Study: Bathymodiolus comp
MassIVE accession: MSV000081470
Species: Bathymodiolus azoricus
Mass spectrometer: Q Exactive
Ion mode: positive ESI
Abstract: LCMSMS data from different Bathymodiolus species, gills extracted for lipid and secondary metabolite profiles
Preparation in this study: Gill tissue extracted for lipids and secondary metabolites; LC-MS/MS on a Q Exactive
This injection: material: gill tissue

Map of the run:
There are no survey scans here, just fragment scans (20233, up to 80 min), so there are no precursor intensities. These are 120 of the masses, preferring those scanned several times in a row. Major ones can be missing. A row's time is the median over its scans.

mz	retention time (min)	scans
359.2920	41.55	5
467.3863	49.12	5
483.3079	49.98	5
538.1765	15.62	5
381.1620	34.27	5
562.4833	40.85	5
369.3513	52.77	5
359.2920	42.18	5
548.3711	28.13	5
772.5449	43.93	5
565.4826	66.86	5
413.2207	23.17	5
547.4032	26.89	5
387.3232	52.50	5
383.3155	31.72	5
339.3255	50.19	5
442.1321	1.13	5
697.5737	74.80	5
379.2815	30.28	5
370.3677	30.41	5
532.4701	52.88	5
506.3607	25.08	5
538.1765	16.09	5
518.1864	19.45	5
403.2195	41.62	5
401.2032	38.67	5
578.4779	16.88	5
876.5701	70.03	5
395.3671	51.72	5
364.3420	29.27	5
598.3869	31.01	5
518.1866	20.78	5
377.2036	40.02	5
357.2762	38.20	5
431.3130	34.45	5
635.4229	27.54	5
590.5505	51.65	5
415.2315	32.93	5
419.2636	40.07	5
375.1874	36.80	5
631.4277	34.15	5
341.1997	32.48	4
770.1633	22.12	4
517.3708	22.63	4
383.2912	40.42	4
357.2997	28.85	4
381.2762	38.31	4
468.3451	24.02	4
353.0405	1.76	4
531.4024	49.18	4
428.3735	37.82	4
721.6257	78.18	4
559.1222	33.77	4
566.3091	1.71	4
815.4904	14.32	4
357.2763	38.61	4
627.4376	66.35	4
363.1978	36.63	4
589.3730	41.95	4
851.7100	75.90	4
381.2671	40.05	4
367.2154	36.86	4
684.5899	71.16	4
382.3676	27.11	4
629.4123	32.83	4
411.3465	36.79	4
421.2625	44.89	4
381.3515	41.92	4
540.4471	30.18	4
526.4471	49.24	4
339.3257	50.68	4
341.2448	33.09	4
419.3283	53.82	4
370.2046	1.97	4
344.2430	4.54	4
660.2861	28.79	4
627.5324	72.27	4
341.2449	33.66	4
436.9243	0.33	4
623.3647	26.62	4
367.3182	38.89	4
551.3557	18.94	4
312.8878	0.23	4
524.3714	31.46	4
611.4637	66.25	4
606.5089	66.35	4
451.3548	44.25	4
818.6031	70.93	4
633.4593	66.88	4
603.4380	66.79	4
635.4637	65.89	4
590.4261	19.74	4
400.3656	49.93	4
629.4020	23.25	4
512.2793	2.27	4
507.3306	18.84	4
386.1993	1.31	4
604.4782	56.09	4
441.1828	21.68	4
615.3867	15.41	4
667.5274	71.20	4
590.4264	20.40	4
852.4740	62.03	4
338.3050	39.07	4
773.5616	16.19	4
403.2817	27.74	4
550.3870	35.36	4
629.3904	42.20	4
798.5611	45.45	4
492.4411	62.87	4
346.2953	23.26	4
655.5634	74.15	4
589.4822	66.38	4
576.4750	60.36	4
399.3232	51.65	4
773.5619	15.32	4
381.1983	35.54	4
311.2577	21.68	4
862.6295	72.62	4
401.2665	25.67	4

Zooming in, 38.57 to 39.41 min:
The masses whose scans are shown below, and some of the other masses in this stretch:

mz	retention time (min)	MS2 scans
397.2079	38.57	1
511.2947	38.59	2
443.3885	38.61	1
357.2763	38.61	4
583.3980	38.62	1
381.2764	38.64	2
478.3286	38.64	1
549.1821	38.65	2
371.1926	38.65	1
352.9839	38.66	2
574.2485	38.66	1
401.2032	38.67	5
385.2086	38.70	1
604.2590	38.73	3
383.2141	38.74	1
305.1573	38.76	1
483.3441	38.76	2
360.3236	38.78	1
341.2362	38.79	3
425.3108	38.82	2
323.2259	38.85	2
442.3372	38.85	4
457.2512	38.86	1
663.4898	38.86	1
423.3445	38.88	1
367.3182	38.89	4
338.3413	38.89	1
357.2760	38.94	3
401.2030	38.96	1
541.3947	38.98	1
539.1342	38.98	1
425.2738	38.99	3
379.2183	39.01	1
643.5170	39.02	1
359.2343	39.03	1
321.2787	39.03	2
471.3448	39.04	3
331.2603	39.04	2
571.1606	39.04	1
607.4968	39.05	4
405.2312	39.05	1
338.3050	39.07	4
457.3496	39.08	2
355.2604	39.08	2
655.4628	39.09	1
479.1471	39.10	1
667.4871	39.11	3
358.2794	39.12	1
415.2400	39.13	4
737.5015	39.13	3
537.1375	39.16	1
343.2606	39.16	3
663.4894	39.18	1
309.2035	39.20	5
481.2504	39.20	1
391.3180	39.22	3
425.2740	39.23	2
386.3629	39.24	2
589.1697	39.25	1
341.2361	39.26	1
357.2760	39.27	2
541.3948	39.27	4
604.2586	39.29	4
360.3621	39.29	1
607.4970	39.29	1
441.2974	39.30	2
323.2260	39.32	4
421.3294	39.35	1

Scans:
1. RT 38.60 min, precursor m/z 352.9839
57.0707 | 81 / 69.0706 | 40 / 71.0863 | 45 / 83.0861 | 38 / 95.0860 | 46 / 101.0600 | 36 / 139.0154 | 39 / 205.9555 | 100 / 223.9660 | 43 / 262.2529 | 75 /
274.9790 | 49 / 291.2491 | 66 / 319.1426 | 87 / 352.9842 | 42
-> Fragments with one fitting formula: 101.0600 C5H9O2+, 95.0860 C7H11+, 83.0861 C6H11+, 71.0863 C5H11+, 69.0706 C5H9+. No formula scored well. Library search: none.

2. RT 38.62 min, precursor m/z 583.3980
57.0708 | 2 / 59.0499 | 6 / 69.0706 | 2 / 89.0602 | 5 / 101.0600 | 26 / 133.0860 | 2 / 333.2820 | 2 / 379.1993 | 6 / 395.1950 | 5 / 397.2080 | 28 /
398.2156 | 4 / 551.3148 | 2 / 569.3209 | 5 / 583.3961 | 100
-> Fragments with one fitting formula: 133.0860 C6H13O3+, 101.0600 C5H9O2+, 89.0602 C4H9O2+, 69.0706 C5H9+, 59.0499 C3H7O+. No formula scored well. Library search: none.

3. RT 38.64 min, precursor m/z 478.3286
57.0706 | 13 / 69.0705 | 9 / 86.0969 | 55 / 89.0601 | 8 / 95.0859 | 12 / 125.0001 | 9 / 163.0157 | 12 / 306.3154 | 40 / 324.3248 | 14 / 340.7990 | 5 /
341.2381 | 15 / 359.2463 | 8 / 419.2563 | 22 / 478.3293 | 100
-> Tentatively the lipid LPE O-19:2 (C24H48NO6P, [M+H]+).
Assigned peaks: 57.0706: C4H9+ | 69.0705: C5H9+ | 86.0969: C5H12N+ | 95.0859: C7H11+ | 125.0001: C2H6O4P+ | 163.0157: C5H8O4P+ | 306.3154: C21H40N+ (C3H9O6P lost) | 419.2563: C21H40O6P+ (C3H9N lost) | 478.3293: C24H49NO6P+ (precursor)

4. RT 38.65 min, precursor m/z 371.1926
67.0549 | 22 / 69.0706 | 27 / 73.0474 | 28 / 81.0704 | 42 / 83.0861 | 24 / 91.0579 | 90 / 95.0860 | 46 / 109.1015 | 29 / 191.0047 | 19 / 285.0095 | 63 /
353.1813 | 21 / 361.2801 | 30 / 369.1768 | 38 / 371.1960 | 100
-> Fragments with one fitting formula: 109.1015 C8H13+, 95.0860 C7H11+, 83.0861 C6H11+, 81.0704 C6H9+, 69.0706 C5H9+, 67.0549 C5H7+. No formula scored well. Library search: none.

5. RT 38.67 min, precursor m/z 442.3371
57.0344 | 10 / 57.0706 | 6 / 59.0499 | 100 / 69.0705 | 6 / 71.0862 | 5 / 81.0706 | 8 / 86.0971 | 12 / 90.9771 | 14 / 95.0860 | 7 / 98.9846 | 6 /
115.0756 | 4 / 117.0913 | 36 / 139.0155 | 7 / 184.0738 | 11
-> PPG (7), CC(O)COC(C)COC(C)COC(C)COC(C)COC(C)COC(C)CO or a close isomer (C21H44O8, [M+NH4]+). Likely class: Organooxygen compounds.
Assigned peaks: 57.0344: C3H5O+ | 57.0706: C4H9+ | 59.0499: C3H7O+ | 69.0705: C5H9+ | 71.0862: C5H11+ | 81.0706: C6H9+ | 95.0860: C7H11+ | 115.0756: C6H11O2+ | 117.0913: C6H13O2+
Chance of each structure for C21H44O8 [M+NH4]+: PPG (7), CC(O)COC(C)COC(C)COC(C)COC(C)COC(C)COC(C)CO 33% | CC(O)COCC(C)OCC(C)OCC(C)OCC(C)OCC(C)OCC(C)O 6% | not listed 61%

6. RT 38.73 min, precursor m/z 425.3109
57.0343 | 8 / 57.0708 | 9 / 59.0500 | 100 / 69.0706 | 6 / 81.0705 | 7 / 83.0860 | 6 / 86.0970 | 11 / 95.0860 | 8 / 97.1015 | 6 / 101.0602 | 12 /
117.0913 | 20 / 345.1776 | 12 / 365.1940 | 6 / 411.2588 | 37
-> Fragments with one fitting formula: 117.0913 C6H13O2+, 101.0602 C5H9O2+, 97.1015 C7H13+, 95.0860 C7H11+, 86.0970 C5H12N+, 83.0860 C6H11+, 81.0705 C6H9+, 69.0706 C5H9+. No formula scored well. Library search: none.

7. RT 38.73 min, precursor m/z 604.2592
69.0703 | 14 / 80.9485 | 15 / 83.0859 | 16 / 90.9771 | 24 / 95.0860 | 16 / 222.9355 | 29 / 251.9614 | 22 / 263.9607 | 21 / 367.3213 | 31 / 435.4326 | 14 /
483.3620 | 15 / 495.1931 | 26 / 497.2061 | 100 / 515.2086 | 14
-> Fragments with one fitting formula: 95.0860 C7H11+, 83.0859 C6H11+, 69.0703 C5H9+. No formula scored well. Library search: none.

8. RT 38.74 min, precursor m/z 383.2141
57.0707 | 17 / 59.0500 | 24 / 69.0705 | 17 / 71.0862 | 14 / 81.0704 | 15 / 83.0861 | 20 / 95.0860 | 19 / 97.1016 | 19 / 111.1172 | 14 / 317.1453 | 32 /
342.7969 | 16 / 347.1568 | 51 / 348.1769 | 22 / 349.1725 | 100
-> Mass differences fit H2O + NH3 to 348.1769. Fragments with one fitting formula: 111.1172 C8H15+, 97.1016 C7H13+, 95.0860 C7H11+, 83.0861 C6H11+, 81.0704 C6H9+, 71.0862 C5H11+, 69.0705 C5H9+. No formula scored well. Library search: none.

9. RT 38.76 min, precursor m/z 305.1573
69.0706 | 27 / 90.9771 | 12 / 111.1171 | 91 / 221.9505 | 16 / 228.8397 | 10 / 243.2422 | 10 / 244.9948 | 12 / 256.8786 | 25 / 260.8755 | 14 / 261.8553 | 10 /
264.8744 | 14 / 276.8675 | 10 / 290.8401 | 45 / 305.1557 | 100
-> Fragments with one fitting formula: 111.1171 C8H15+, 69.0706 C5H9+. No formula scored well. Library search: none.

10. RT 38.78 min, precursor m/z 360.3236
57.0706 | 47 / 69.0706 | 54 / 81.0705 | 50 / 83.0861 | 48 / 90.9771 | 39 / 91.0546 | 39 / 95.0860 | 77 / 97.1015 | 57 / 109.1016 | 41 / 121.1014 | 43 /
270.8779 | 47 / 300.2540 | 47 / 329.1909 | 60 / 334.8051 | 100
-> Ion formula probably C22H43NNaO+. Another ion of the same compound would help confirm this.
Assigned peaks: 57.0706: C4H9+ | 69.0706: C5H9+ | 81.0705: C6H9+ | 83.0861: C6H11+ | 91.0546: C7H7+ | 95.0860: C7H11+ | 97.1015: C7H13+ | 109.1016: C8H13+ | 121.1014: C9H13+

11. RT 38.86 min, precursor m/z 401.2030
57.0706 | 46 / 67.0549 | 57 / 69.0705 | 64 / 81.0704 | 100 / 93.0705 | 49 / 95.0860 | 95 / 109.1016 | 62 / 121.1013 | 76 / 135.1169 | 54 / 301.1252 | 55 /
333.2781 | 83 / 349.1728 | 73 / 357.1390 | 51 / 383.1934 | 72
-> Mass differences fit H2O to 383.1934. Fragments with one fitting formula: 135.1169 C10H15+, 121.1013 C9H13+, 109.1016 C8H13+, 95.0860 C7H11+, 93.0705 C7H9+, 81.0704 C6H9+, 69.0705 C5H9+, 67.0549 C5H7+. No formula scored well. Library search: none.

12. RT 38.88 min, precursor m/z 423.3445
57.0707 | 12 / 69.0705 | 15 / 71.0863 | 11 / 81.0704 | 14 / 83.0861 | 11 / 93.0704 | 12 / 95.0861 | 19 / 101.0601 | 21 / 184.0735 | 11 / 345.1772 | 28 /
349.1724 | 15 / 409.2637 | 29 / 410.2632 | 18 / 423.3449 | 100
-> Fragments with one fitting formula: 101.0601 C5H9O2+, 95.0861 C7H11+, 93.0704 C7H9+, 83.0861 C6H11+, 81.0704 C6H9+, 71.0863 C5H11+, 69.0705 C5H9+. No formula scored well. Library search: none.

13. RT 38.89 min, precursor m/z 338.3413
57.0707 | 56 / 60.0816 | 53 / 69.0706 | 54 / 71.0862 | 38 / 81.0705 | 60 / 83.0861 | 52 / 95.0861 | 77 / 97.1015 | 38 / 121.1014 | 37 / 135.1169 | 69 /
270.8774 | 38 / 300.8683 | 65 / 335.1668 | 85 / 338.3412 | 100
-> Composition C22H44NO+; not identified further.
Assigned peaks: 57.0707: C4H9+ | 60.0816: C3H10N+ | 69.0706: C5H9+ | 71.0862: C5H11+ | 81.0705: C6H9+ | 83.0861: C6H11+ | 95.0861: C7H11+ | 97.1015: C7H13+ | 121.1014: C9H13+ | 135.1169: C10H15+ | 338.3412: C22H44NO+ (precursor)

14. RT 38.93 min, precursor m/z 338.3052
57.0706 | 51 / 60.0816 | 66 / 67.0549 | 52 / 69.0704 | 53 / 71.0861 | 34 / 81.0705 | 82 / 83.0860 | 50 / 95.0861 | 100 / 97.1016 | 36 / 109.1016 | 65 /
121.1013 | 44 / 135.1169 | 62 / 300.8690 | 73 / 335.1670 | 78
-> Composition C21H40NO2+; not identified further.
Assigned peaks: 57.0706: C4H9+ | 67.0549: C5H7+ | 69.0704: C5H9+ | 71.0861: C5H11+ | 81.0705: C6H9+ | 83.0860: C6H11+ | 95.0861: C7H11+ | 97.1016: C7H13+ | 109.1016: C8H13+ | 121.1013: C9H13+ | 135.1169: C10H15+

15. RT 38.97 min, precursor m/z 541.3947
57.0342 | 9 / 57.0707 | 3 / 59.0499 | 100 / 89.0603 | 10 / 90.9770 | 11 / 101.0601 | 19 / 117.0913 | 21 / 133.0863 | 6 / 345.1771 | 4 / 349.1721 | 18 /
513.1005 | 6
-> Tentatively PPG (9), CC(O)COC(C)COC(C)COC(C)COC(C)COC(C)COC(C)COC(C)COC(C)CO (C27H56O10, [M+H]+). Likely class: Organooxygen compounds.
Assigned peaks: 57.0342: C3H5O+ | 59.0499: C3H7O+ | 89.0603: C4H9O2+ | 101.0601: C5H9O2+ | 117.0913: C6H13O2+ | 133.0863: C6H13O3+
Chance of each structure for C27H56O10 [M+H]+: PPG (9), CC(O)COC(C)COC(C)COC(C)COC(C)COC(C)COC(C)COC(C)COC(C)CO 61% | not listed 39%

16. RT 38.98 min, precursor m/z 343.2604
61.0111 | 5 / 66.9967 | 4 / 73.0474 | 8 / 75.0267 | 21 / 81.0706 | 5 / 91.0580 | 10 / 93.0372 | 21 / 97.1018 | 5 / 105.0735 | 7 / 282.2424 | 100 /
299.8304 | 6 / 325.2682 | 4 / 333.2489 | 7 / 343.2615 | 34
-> Ion formula probably C18H35N2O4+. A better scan would help confirm this.

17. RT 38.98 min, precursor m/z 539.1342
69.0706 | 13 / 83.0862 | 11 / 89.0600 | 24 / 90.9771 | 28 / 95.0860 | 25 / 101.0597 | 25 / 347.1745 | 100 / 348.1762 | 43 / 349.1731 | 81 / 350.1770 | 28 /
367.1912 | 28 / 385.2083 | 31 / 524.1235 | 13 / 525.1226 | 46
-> Fragments with one fitting formula: 101.0597 C5H9O2+, 95.0860 C7H11+, 89.0600 C4H9O2+, 83.0862 C6H11+, 69.0706 C5H9+. No formula scored well. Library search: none.

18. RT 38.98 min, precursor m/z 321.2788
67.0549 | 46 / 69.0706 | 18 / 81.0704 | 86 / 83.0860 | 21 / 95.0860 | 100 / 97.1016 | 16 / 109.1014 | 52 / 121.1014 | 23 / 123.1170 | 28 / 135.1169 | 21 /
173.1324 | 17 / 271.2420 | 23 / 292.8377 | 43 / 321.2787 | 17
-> Tentatively the lipid FA 20:2;O methyl ester (C21H38O3, [M+H-H2O]+).
Assigned peaks: 67.0549: C5H7+ | 69.0706: C5H9+ | 81.0704: C6H9+ | 83.0860: C6H11+ | 95.0860: C7H11+ | 97.1016: C7H13+ | 109.1014: C8H13+ | 121.1014: C9H13+ | 123.1170: C9H15+ (C12H22O2 lost) | 135.1169: C10H15+ (C11H22O2 lost) | 173.1324: C13H17+ | 271.2420: C20H31+ | 321.2787: C21H37O2+ (precursor)

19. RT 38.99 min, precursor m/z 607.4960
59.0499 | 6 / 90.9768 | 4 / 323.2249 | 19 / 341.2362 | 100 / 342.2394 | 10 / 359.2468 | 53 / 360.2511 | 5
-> Fragments with one fitting formula: 59.0499 C3H7O+. Formula candidates: C36H68N2O3P+, score 0.13. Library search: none.

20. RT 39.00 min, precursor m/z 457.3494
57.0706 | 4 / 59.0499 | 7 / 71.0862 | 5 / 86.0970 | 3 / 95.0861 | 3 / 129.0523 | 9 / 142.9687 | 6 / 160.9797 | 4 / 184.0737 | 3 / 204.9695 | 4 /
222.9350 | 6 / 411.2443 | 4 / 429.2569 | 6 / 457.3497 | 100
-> Fragments with one fitting formula: 95.0861 C7H11+, 86.0970 C5H12N+, 71.0862 C5H11+, 59.0499 C3H7O+, 57.0706 C4H9+. No formula scored well. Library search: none.

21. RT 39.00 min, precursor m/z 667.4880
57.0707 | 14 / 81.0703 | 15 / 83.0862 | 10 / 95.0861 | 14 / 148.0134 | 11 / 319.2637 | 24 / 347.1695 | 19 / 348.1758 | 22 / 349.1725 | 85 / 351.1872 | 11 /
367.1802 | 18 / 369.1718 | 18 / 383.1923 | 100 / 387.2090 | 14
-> Fragments with one fitting formula: 95.0861 C7H11+, 83.0862 C6H11+, 81.0703 C6H9+. No formula scored well. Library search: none.

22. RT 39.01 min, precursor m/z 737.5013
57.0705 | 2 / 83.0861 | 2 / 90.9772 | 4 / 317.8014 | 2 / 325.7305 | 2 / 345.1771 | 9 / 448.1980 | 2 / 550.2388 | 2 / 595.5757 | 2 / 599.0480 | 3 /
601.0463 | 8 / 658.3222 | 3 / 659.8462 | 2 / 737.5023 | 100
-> Fragments with one fitting formula: 83.0861 C6H11+, 57.0705 C4H9+. No formula scored well. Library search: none.

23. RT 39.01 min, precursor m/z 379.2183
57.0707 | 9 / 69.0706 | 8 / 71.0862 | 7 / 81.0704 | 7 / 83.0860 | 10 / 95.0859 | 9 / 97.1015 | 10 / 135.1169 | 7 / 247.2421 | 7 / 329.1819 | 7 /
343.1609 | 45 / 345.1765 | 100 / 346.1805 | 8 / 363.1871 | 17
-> Fragments with one fitting formula: 135.1169 C10H15+, 97.1015 C7H13+, 95.0859 C7H11+, 83.0860 C6H11+, 81.0704 C6H9+, 71.0862 C5H11+, 69.0706 C5H9+. No formula scored well. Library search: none.

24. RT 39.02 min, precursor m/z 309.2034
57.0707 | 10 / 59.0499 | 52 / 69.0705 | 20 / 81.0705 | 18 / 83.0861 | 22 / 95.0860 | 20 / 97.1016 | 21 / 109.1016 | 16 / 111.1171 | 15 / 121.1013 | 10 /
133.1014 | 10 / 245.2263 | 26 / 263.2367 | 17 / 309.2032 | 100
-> Ion formula probably C16H30NaO4+.
Assigned peaks: 57.0707: C4H9+ | 59.0499: C3H7O+ | 69.0705: C5H9+ | 81.0705: C6H9+ | 83.0861: C6H11+ | 95.0860: C7H11+ | 97.1016: C7H13+ | 109.1016: C8H13+ | 111.1171: C8H15+ (C8H15NaO4 lost) | 121.1013: C9H13+ | 133.1014: C10H13+ | 309.2032: C16H30NaO4+ (precursor)
Chance of each structure for C16H30O4 [M+Na]+: 3-butanoyloxydodecanoic acid, CCCCCCCCCC(CC(=O)O)OC(=O)CCC 20% | not listed 80%

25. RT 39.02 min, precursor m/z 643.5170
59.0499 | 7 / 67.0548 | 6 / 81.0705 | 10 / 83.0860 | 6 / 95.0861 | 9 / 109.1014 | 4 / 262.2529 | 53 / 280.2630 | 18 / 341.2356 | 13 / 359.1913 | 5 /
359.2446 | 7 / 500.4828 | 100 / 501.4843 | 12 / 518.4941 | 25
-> Tentatively CCCCCCCCCC=CCCC=CC(O)C(COP(=O)(O)CCN)NC(=O)CCCCCCCCCCCCCCC or a related isomer (C36H71N2O5P, [M+H]+). Likely class: Sphingolipids.
Assigned peaks: 59.0499: C3H7O+ | 67.0548: C5H7+ | 81.0705: C6H9+ | 83.0860: C6H11+ | 95.0861: C7H11+ | 109.1014: C8H13+ | 262.2529: C18H32N+ | 500.4828: C34H62NO+ | 518.4941: C34H64NO2+ (C2H8NO3P lost)
Chance of each structure for C36H71N2O5P [M+H]+: CCCCCCCCCC=CCCC=CC(O)C(COP(=O)(O)CCN)NC(=O)CCCCCCCCCCCCCCC 38% | not listed 62%

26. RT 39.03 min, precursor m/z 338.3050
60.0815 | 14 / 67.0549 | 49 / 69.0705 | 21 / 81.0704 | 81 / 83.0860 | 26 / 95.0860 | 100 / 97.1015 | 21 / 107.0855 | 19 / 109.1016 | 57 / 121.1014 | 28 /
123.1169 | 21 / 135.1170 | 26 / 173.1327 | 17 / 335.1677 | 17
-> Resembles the [M+H]+ spectrum of rosiptor (C=C1CCC2C(CN)C(C3(C)CCC(O)CC3CO)CCC12C, m/z 322.2741); the precursor differs by +CH4. So [M+H]+ of C21H39NO2. The link is tentative.
Assigned peaks: 67.0549: C5H7+ | 69.0705: C5H9+ | 81.0704: C6H9+ | 83.0860: C6H11+ | 95.0860: C7H11+ | 97.1015: C7H13+ | 107.0855: C8H11+ | 109.1016: C8H13+ | 121.1014: C9H13+ | 123.1169: C9H15+ | 135.1170: C10H15+ | 173.1327: C13H17+

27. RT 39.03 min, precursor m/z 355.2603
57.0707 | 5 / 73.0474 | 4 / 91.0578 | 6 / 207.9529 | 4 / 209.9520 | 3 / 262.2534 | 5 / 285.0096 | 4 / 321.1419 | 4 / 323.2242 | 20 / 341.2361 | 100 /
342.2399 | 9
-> Ion formula probably C22H36NaO2+. Another ion of the same compound would help confirm this. Some main peaks are unassigned, so the spectrum may be mixed.

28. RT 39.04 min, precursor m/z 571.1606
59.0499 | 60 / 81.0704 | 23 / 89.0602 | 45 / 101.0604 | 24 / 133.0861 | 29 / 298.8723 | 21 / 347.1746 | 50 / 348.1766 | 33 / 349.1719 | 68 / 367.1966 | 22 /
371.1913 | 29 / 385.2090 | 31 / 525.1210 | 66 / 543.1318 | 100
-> Mass differences fit C2H4 to 543.1318, C2H6O to 525.1210. Fragments with one fitting formula: 133.0861 C6H13O3+, 101.0604 C5H9O2+, 89.0602 C4H9O2+, 81.0704 C6H9+, 59.0499 C3H7O+. No formula scored well. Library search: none.

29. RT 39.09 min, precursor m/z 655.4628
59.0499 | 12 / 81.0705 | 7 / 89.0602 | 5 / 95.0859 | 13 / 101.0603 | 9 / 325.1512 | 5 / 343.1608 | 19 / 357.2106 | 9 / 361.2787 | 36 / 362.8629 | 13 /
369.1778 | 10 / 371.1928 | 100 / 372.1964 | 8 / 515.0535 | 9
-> Fragments with one fitting formula: 101.0603 C5H9O2+, 95.0859 C7H11+, 81.0705 C6H9+, 59.0499 C3H7O+. No formula scored well. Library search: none.

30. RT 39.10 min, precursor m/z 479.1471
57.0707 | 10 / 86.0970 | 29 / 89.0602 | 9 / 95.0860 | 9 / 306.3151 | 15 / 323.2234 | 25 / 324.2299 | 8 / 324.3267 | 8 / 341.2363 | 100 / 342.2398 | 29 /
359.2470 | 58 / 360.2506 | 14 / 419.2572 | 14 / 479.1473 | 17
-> Fragments with one fitting formula: 95.0860 C7H11+, 89.0602 C4H9O2+, 86.0970 C5H12N+. No formula scored well. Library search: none.

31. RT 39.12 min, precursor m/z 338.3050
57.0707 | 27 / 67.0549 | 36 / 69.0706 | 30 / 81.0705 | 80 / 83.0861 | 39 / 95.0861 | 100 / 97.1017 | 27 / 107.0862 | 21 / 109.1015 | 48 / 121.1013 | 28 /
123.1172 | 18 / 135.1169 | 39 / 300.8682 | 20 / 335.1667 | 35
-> Likely formula C21H36O2 ([M+NH4]+, ion C21H40NO2+).
Assigned peaks: 57.0707: C4H9+ | 67.0549: C5H7+ | 69.0706: C5H9+ | 81.0705: C6H9+ | 83.0861: C6H11+ | 95.0861: C7H11+ | 97.1017: C7H13+ | 107.0862: C8H11+ | 109.1015: C8H13+ | 121.1013: C9H13+ | 123.1172: C9H15+ | 135.1169: C10H15+

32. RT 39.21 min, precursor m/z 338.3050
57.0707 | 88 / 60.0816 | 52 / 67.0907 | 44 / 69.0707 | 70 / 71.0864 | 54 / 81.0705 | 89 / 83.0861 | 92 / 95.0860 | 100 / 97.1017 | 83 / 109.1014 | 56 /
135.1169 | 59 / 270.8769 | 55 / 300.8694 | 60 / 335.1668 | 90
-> Composition C21H40NO2+; not identified further.
Assigned peaks: 57.0707: C4H9+ | 69.0707: C5H9+ | 71.0864: C5H11+ | 81.0705: C6H9+ | 83.0861: C6H11+ | 95.0860: C7H11+ | 97.1017: C7H13+ | 109.1014: C8H13+ | 135.1169: C10H15+

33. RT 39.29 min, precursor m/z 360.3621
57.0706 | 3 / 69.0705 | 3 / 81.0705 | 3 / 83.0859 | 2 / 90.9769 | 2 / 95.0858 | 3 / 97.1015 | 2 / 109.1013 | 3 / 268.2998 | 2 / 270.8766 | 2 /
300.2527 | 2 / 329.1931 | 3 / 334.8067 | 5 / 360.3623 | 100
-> Fragments with one fitting formula: 109.1013 C8H13+, 97.1015 C7H13+, 95.0858 C7H11+, 83.0859 C6H11+, 81.0705 C6H9+, 69.0705 C5H9+, 57.0706 C4H9+. No formula scored well. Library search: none.

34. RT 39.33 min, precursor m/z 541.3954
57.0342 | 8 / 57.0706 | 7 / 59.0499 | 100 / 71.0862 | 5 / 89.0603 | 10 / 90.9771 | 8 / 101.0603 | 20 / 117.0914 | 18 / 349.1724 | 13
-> Tentatively PPG (9), CC(O)COC(C)COC(C)COC(C)COC(C)COC(C)COC(C)COC(C)COC(C)CO (C27H56O10, [M+H]+). Likely class: Organooxygen compounds.
Assigned peaks: 57.0342: C3H5O+ | 57.0706: C4H9+ | 59.0499: C3H7O+ | 71.0862: C5H11+ | 89.0603: C4H9O2+ | 101.0603: C5H9O2+ | 117.0914: C6H13O2+
Chance of each structure for C27H56O10 [M+H]+: PPG (9), CC(O)COC(C)COC(C)COC(C)COC(C)COC(C)COC(C)COC(C)COC(C)CO 62% | not listed 38%

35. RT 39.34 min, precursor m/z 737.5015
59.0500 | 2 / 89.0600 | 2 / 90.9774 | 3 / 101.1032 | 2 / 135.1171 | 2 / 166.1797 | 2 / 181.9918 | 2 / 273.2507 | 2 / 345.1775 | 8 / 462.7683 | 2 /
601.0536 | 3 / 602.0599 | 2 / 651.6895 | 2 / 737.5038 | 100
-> Fragments with one fitting formula: 135.1171 C10H15+, 89.0600 C4H9O2+. No formula scored well. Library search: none.

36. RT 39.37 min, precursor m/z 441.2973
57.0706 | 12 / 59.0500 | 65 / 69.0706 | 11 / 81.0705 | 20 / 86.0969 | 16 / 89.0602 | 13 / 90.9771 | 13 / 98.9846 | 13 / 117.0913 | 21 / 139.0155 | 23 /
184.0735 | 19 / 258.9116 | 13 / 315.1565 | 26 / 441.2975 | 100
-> Fragments with one fitting formula: 117.0913 C6H13O2+, 89.0602 C4H9O2+, 86.0969 C5H12N+, 81.0705 C6H9+, 69.0706 C5H9+, 57.0706 C4H9+. No formula scored well. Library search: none.

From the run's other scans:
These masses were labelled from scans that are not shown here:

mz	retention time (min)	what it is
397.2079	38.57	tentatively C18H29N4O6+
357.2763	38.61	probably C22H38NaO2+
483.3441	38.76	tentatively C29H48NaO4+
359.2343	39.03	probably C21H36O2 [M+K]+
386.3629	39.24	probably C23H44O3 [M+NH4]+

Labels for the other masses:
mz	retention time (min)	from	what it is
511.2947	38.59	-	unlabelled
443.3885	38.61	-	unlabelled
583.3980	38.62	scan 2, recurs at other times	unlabelled (perhaps background, or a peak's tail)
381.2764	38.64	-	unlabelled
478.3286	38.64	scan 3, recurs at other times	tentatively LPE O-19:2, C24H48NO6P [M+H]+ (perhaps background, or a peak's tail)
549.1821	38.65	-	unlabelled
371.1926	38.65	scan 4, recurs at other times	unlabelled (perhaps background, or a peak's tail)
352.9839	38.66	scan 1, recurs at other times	unlabelled (perhaps background, or a peak's tail)
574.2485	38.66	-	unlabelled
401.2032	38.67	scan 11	unlabelled
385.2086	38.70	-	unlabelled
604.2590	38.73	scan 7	unlabelled
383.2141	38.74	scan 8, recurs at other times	unlabelled (perhaps background, or a peak's tail)
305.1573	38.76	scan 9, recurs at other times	unlabelled (perhaps background, or a peak's tail)
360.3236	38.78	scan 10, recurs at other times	tentatively C22H43NNaO+ (perhaps background, or a peak's tail)
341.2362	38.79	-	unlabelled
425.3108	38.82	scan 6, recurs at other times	unlabelled (perhaps background, or a peak's tail)
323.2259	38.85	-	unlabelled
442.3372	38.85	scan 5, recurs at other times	PPG (7) or an isomer, C21H44O8 [M+NH4]+, usually a lab contaminant (perhaps background, or a peak's tail)
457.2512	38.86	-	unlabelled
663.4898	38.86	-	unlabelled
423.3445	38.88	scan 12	unlabelled
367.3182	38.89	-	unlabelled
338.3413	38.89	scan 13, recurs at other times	C22H44NO+ (perhaps background, or a peak's tail)
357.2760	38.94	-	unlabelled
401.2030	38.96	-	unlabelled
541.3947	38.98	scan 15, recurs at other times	tentatively PPG (9), C27H56O10 [M+H]+, usually a lab contaminant (perhaps background, or a peak's tail)
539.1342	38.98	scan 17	unlabelled
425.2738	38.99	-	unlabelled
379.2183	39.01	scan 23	unlabelled
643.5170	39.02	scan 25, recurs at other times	tentatively CCCCCCCCCC=CCCC=CC(O)C(COP(=O)(O)CCN)NC(=O)CCCCCCCCCCCCCCC or an isomer, C36H71N2O5P [M+H]+ (perhaps background, or a peak's tail)
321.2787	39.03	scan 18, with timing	tentatively FA 20:2;O methyl ester, C21H38O3 [M+H-H2O]+, though it may just be [M+H]+ of the molecule that gives 359.2343 (C21H36O2)
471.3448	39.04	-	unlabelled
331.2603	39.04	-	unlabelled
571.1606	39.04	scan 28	unlabelled
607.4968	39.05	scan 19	unlabelled
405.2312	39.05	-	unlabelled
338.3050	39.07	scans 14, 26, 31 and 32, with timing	probably [M+NH4]+ of the molecule that gives 359.2343 (C21H36O2)
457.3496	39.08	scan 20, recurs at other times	unlabelled (perhaps background, or a peak's tail)
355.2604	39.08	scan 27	tentatively C22H36NaO2+ (the spectrum may be mixed)
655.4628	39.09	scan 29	unlabelled
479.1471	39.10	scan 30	unlabelled
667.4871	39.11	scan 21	unlabelled
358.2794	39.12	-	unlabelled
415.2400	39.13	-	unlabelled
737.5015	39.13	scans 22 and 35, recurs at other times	unlabelled (perhaps background, or a peak's tail)
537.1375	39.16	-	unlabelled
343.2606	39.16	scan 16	tentatively C18H35N2O4+
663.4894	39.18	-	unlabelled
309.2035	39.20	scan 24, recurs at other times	tentatively C16H30NaO4+ (perhaps background, or a peak's tail)
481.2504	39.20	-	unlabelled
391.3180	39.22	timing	probably [M+Na]+ of the molecule that gives 386.3629 (C23H44O3)
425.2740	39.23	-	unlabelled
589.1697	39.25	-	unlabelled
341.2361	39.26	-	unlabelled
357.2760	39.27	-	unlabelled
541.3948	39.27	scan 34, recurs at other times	tentatively PPG (9), C27H56O10 [M+H]+, usually a lab contaminant (perhaps background, or a peak's tail)
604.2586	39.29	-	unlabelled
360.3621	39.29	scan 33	unlabelled
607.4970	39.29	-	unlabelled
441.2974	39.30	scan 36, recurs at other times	unlabelled (perhaps background, or a peak's tail)
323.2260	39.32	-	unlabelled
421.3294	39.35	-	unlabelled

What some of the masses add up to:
- At 39.03 min, 2 masses probably come from one molecule, C21H36O2: 359.2343 [M+K]+ and 338.3050 [M+NH4]+.
- At 39.24 min, 2 masses probably come from one molecule, C23H44O3: 386.3629 [M+NH4]+ and 391.3180 [M+Na]+.